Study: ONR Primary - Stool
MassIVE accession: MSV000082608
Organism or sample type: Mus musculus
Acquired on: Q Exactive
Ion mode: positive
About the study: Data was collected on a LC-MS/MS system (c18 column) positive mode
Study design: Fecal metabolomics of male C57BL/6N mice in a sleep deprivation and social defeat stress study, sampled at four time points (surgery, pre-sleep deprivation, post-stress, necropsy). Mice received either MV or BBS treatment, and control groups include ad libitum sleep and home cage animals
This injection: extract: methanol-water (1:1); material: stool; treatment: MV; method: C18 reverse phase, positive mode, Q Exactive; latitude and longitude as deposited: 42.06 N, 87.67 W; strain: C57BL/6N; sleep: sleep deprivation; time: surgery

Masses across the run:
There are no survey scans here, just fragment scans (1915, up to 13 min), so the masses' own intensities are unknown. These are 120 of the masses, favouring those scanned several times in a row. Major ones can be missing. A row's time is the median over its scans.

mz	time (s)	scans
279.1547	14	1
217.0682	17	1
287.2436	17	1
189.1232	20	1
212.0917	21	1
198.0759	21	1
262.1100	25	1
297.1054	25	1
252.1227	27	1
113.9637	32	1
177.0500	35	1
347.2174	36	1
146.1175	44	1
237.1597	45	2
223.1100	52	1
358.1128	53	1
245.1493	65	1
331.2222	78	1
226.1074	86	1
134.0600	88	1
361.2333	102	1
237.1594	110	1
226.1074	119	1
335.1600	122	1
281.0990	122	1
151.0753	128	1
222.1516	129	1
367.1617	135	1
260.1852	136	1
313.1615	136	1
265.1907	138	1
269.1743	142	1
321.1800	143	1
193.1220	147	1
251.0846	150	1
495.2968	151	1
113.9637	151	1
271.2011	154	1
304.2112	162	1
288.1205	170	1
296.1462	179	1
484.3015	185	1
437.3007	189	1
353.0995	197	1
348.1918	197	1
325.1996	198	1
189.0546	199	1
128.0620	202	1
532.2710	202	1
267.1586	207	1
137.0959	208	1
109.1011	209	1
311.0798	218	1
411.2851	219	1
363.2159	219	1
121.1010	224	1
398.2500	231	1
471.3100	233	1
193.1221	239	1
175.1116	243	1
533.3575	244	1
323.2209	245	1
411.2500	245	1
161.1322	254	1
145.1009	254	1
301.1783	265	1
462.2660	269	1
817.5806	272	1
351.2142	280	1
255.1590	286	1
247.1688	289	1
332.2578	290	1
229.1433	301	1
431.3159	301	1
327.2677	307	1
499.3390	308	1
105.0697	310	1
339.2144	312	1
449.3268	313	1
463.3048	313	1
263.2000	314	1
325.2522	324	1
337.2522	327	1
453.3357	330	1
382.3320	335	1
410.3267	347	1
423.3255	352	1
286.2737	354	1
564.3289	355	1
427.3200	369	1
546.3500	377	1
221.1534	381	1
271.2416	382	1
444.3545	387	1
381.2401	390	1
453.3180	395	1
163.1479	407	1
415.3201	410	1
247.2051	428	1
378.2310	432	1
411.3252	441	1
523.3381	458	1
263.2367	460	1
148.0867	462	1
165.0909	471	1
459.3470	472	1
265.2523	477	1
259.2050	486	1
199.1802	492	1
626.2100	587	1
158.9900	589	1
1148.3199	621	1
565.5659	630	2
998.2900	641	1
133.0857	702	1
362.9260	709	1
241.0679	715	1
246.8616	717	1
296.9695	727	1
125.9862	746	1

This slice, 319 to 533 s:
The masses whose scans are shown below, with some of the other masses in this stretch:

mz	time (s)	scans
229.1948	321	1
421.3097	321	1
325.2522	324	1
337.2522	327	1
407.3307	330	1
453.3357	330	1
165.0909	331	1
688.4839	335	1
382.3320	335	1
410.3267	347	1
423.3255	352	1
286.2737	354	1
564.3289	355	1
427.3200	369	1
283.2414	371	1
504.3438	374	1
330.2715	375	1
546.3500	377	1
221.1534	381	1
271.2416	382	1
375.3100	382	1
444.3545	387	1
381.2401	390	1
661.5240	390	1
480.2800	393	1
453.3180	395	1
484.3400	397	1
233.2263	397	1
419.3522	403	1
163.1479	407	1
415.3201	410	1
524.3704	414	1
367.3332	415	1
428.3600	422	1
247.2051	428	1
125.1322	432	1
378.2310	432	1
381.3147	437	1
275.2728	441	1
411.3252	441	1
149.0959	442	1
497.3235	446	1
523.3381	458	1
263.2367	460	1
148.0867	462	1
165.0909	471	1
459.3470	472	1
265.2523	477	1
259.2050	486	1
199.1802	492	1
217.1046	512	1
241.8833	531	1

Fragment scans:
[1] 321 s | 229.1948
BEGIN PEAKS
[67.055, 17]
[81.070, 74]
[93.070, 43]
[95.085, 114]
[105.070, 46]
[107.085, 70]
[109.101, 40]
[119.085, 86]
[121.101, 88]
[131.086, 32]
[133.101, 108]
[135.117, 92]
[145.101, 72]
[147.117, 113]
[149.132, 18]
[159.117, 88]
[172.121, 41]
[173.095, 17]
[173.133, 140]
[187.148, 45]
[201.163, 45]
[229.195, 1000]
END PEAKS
Composition C17H25+; not identified further.
Fragment ions:
  67.055 C5H7+
  81.070 C6H9+
  93.070 C7H9+
  95.085 C7H11+
  105.070 C8H9+
  107.085 C8H11+
  109.101 C8H13+
  119.085 C9H11+
  121.101 C9H13+
  131.086 C10H11+ (loss of C7H14)
  133.101 C10H13+ (loss of C7H12)
  135.117 C10H15+ (loss of C7H10)
  145.101 C11H13+ (loss of C6H12)
  147.117 C11H15+ (loss of C6H10)
  149.132 C11H17+ (loss of C6H8)
  159.117 C12H15+ (loss of C5H10)
  173.133 C13H17+ (loss of C4H8)
  187.148 C14H19+ (loss of C3H6)
  201.163 C15H21+ (loss of C2H4)
  229.195 C17H25+ precursor

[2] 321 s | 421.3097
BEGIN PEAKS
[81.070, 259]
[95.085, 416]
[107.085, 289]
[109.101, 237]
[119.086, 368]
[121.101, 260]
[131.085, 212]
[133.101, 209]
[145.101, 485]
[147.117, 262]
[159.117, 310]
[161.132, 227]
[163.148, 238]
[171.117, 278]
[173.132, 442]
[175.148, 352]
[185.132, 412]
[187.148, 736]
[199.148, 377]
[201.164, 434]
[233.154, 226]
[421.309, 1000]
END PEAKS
Composition C29H41O2+; not identified further.
Fragment ions:
  81.070 C6H9+
  95.085 C7H11+
  107.085 C8H11+
  109.101 C8H13+
  119.086 C9H11+
  121.101 C9H13+
  131.085 C10H11+
  133.101 C10H13+
  145.101 C11H13+
  147.117 C11H15+
  159.117 C12H15+
  161.132 C12H17+
  163.148 C12H19+
  171.117 C13H15+
  173.132 C13H17+
  175.148 C13H19+
  185.132 C14H17+
  187.148 C14H19+
  199.148 C15H19+
  201.164 C15H21+
  233.154 C15H21O2+
  421.309 C29H41O2+ precursor

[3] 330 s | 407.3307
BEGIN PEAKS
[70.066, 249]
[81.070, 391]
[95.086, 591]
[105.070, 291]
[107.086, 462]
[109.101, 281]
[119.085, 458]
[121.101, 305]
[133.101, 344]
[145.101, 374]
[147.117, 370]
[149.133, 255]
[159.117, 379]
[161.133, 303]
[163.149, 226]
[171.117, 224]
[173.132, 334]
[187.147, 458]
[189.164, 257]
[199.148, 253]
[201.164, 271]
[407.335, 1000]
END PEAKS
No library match. No confident formula. Low-mass fragments fit 173.132 C13H17+, 171.117 C13H15+, 163.149 C12H19+, 161.133 C12H17+, 159.117 C12H15+, 149.133 C11H17+, 147.117 C11H15+, 145.101 C11H13+, 133.101 C10H13+, 121.101 C9H13+, 119.085 C9H11+, 109.101 C8H13+, 107.086 C8H11+, 105.070 C8H9+, 95.086 C7H11+, 81.070 C6H9+, 70.066 C4H8N+.

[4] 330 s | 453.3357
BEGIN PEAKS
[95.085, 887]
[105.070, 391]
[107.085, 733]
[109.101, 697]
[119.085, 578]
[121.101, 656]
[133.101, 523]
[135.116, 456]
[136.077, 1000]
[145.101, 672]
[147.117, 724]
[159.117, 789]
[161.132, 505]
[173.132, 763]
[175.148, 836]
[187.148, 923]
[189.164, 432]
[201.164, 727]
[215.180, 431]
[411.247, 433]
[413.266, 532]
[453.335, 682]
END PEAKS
Composition C30H45O3+; not identified further. Class: Prenol lipids.
Fragment ions:
  95.085 C7H11+
  105.070 C8H9+
  107.085 C8H11+
  109.101 C8H13+
  119.085 C9H11+
  121.101 C9H13+
  133.101 C10H13+
  135.116 C10H15+
  145.101 C11H13+
  147.117 C11H15+
  159.117 C12H15+
  161.132 C12H17+
  173.132 C13H17+
  175.148 C13H19+
  187.148 C14H19+
  189.164 C14H21+
  201.164 C15H21+
  215.180 C16H23+
  453.335 C30H45O3+ precursor

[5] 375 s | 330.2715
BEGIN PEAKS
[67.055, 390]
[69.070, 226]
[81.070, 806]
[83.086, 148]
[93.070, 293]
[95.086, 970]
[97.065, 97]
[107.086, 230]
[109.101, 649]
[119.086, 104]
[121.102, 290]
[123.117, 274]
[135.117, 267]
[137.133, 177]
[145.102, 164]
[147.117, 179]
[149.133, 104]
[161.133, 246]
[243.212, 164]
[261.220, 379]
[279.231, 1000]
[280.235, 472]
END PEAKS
Tentative composition C19H37O4+. What was isolated is the M+1 isotope of that ion.

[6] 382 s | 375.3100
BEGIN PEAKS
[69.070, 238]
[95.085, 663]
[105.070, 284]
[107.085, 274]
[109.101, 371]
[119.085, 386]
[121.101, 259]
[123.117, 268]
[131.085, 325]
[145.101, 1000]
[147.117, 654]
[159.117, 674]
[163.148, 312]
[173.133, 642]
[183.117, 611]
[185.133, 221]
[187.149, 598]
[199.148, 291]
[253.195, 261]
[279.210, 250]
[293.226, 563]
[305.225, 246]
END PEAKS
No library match. Candidate ion formulas, none certain: C21H43O5+, score 0.76. Top candidate: [M+H]+ of C21H42O5. If C21H43O5+: fragment formulas: 199.148 C15H19+, 187.149 C14H19+, 185.133 C14H17+, 173.133 C13H17+, 163.148 C12H19+, 159.117 C12H15+, 147.117 C11H15+, 145.101 C11H13+, 131.085 C10H11+, 123.117 C9H15+, 121.101 C9H13+, 119.085 C9H11+, 109.101 C8H13+, 107.085 C8H11+, 105.070 C8H9+, 95.085 C7H11+, 69.070 C5H9+.

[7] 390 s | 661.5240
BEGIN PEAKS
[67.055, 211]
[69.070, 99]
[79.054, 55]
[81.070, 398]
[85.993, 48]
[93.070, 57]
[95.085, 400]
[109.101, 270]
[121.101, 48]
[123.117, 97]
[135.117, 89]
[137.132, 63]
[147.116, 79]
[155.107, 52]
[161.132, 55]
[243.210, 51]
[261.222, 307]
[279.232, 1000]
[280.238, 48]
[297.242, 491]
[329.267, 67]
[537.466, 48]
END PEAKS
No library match. Candidate ion formulas, none certain: C37H73O9+, score 0.86. Top candidate: [M+H]+ of C37H72O9. If C37H73O9+: assigned product ions: 297.242 C18H33O3+, 279.232 C18H31O2+, 261.222 C18H29O+, 243.210 C18H27+, 161.132 C12H17+, 155.107 C9H15O2+, 147.116 C11H15+, 137.132 C10H17+, 135.117 C10H15+, 123.117 C9H15+, 121.101 C9H13+, 109.101 C8H13+, 95.085 C7H11+, 93.070 C7H9+, 81.070 C6H9+, 79.054 C6H7+, 69.070 C5H9+, 67.055 C5H7+.

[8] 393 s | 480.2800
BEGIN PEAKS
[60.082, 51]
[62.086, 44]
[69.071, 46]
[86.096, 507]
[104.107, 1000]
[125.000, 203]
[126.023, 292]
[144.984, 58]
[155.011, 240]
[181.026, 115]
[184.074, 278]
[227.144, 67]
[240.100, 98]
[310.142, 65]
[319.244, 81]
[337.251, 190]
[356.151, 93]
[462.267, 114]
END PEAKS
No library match. No confident formula. Low-mass fragments fit 104.107 C5H14NO+, 86.096 C5H12N+.

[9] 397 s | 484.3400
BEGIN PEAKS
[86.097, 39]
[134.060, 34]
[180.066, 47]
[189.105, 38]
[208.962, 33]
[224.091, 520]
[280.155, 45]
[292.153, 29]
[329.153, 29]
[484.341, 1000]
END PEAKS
Tentative composition C30H46NO4+.
Fragment ions:
  86.097 C5H12N+
  134.060 C8H8NO+
  180.066 C9H10NO3+
  224.091 C11H14NO4+
  280.155 C15H22NO4+
  292.153 C16H22NO4+
  484.341 C30H46NO4+ precursor

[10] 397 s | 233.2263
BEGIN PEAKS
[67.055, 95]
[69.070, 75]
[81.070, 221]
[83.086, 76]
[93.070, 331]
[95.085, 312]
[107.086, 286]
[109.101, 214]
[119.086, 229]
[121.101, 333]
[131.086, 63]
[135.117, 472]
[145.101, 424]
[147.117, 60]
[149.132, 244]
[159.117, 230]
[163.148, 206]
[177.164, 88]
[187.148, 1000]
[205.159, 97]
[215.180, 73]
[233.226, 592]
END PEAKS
Tentative composition C17H29+.
Fragment ions:
  67.055 C5H7+
  69.070 C5H9+
  81.070 C6H9+
  83.086 C6H11+
  93.070 C7H9+
  95.085 C7H11+
  107.086 C8H11+
  109.101 C8H13+
  119.086 C9H11+
  121.101 C9H13+
  135.117 C10H15+ (loss of C7H14)
  147.117 C11H15+ (loss of C6H14)
  149.132 C11H17+ (loss of C6H12)
  163.148 C12H19+ (loss of C5H10)
  177.164 C13H21+ (loss of C4H8)
  233.226 C17H29+ precursor
Chance of each structure for C17H30O [M+H-H2O]+:
  10% heptadeca-7,9,12-trien-6-ol, CCCCC=CCC=CC=CC(O)CCCCC
  4% C=CCCCCCC(O)C=CC=CCCCCC (in silico)
  86% none of these

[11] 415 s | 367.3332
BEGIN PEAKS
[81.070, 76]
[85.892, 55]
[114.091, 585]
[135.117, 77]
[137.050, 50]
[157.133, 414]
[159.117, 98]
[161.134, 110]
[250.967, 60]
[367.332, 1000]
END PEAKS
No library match. No confident formula. Low-mass fragments fit 157.133 C8H17N2O+, 135.117 C10H15+, 114.091 C6H12NO+, 81.070 C6H9+.

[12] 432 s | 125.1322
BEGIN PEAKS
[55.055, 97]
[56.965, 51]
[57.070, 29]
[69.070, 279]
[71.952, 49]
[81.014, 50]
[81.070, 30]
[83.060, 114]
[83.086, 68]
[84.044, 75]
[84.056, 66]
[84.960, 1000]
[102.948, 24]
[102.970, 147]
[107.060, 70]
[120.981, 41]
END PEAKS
Composition C9H17+; not identified further.

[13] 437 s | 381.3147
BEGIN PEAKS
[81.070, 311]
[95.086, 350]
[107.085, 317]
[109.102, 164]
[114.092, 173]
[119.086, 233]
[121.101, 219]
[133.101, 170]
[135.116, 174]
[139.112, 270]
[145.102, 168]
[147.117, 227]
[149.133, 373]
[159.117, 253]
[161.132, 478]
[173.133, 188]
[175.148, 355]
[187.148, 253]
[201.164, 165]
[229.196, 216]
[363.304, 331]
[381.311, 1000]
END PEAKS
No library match. No confident formula. Precursor loses H2O to 363.304. Low-mass fragments fit 173.133 C13H17+, 161.132 C12H17+, 159.117 C12H15+, 149.133 C11H17+, 147.117 C11H15+, 145.102 C11H13+, 139.112 C9H15O+, 135.116 C10H15+, 133.101 C10H13+, 121.101 C9H13+, 119.086 C9H11+, 114.092 C6H12NO+, 107.085 C8H11+, 95.086 C7H11+, 81.070 C6H9+.

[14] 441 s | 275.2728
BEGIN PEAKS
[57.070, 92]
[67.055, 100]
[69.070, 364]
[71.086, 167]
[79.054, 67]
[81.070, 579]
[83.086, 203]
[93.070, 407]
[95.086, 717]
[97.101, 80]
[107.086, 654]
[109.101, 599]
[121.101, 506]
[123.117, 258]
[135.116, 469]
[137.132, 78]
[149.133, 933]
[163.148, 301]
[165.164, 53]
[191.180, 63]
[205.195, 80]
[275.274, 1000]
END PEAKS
Composition C20H35+; not identified further.
Fragment ions:
  57.070 C4H9+
  67.055 C5H7+
  69.070 C5H9+
  71.086 C5H11+
  79.054 C6H7+
  81.070 C6H9+
  83.086 C6H11+
  93.070 C7H9+
  95.086 C7H11+
  97.101 C7H13+
  107.086 C8H11+
  109.101 C8H13+
  121.101 C9H13+
  123.117 C9H15+
  135.116 C10H15+
  137.132 C10H17+
  149.133 C11H17+
  163.148 C12H19+
  165.164 C12H21+
  191.180 C14H23+ (loss of C6H12)
  205.195 C15H25+ (loss of C5H10)
  275.274 C20H35+ precursor

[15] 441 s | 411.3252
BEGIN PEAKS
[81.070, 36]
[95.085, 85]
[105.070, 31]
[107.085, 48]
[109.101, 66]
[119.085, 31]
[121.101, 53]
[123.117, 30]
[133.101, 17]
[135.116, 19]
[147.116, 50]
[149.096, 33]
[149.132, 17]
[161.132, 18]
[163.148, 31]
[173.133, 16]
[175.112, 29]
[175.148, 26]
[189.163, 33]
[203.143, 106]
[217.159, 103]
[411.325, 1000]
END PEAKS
Composition C28H43O2+; not identified further.
Fragment ions:
  81.070 C6H9+
  95.085 C7H11+
  105.070 C8H9+
  107.085 C8H11+
  109.101 C8H13+
  119.085 C9H11+
  121.101 C9H13+
  123.117 C9H15+
  133.101 C10H13+
  135.116 C10H15+
  147.116 C11H15+
  149.096 C10H13O+
  149.132 C11H17+
  161.132 C12H17+
  163.148 C12H19+
  173.133 C13H17+
  175.112 C12H15O+
  175.148 C13H19+
  189.163 C14H21+
  203.143 C14H19O+
  217.159 C15H21O+
  411.325 C28H43O2+ precursor

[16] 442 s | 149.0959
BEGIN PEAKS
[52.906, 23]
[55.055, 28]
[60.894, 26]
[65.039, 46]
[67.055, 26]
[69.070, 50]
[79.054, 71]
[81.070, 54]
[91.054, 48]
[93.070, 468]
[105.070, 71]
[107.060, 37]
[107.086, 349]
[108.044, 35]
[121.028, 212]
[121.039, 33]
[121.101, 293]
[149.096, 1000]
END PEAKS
Composition C10H13O+; not identified further.
Fragment ions:
  55.055 C4H7+ (loss of C6H6O)
  65.039 C5H5+ (loss of C5H8O)
  67.055 C5H7+ (loss of C5H6O)
  69.070 C5H9+ (loss of C5H4O)
  79.054 C6H7+ (loss of C4H6O)
  81.070 C6H9+ (loss of C4H4O)
  91.054 C7H7+ (loss of C3H6O)
  93.070 C7H9+ (loss of C3H4O)
  105.070 C8H9+ (loss of C2H4O)
  107.086 C8H11+ (loss of C2H2O)
  121.101 C9H13+ (loss of CO)
  149.096 C10H13O+ precursor

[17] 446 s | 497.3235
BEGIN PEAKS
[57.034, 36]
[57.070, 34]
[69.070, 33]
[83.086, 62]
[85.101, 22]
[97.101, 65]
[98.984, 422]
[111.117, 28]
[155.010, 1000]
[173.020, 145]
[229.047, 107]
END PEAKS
Lipid LPG O-18:1 (C24H49O8P, [M+H]+); chains and positions are not fixed.
Fragment ions:
  83.086 C6H11+
  97.101 C7H13+
  98.984 H4O4P+
  155.010 C3H8O5P+
  173.020 C3H10O6P+
  229.047 C6H14O7P+

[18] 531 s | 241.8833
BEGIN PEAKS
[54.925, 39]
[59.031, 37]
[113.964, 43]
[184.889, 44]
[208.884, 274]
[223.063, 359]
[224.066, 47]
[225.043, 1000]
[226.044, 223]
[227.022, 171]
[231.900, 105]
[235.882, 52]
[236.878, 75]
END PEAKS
Likely siloxane background ion.

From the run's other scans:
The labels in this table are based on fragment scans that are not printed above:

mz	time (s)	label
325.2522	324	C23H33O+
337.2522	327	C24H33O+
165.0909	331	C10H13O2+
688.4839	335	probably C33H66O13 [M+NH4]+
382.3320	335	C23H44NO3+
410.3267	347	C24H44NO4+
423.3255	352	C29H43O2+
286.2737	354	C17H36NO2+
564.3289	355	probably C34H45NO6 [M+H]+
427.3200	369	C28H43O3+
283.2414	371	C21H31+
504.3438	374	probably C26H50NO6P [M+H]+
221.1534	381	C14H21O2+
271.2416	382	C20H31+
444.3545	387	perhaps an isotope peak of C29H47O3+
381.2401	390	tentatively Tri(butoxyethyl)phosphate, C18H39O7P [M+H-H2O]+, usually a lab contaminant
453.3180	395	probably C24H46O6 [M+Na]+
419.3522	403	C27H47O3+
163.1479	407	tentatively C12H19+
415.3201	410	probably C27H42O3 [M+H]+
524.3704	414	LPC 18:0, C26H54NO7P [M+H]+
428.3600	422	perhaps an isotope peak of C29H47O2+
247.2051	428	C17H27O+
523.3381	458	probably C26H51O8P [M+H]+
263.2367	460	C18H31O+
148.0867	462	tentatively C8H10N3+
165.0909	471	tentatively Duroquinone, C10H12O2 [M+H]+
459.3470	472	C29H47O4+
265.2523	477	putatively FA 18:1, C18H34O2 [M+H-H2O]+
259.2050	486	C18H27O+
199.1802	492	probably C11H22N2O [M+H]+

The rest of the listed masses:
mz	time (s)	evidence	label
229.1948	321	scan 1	C17H25+
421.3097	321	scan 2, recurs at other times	C29H41O2+ (perhaps background, or a peak's tail)
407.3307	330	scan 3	unknown
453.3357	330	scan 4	C30H45O3+
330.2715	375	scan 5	perhaps an isotope peak of C19H37O4+
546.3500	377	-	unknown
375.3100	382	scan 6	unknown
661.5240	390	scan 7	unknown
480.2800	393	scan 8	unknown
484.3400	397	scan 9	tentatively C30H46NO4+
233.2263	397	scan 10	tentatively C17H29+
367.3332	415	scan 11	unknown
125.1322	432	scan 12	probably C9H17+
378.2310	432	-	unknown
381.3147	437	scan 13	unknown
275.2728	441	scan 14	C20H35+
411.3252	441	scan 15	C28H43O2+
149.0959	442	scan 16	C10H13O+
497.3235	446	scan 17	LPG O-18:1, C24H49O8P [M+H]+
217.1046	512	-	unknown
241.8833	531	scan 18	probably a siloxane background ion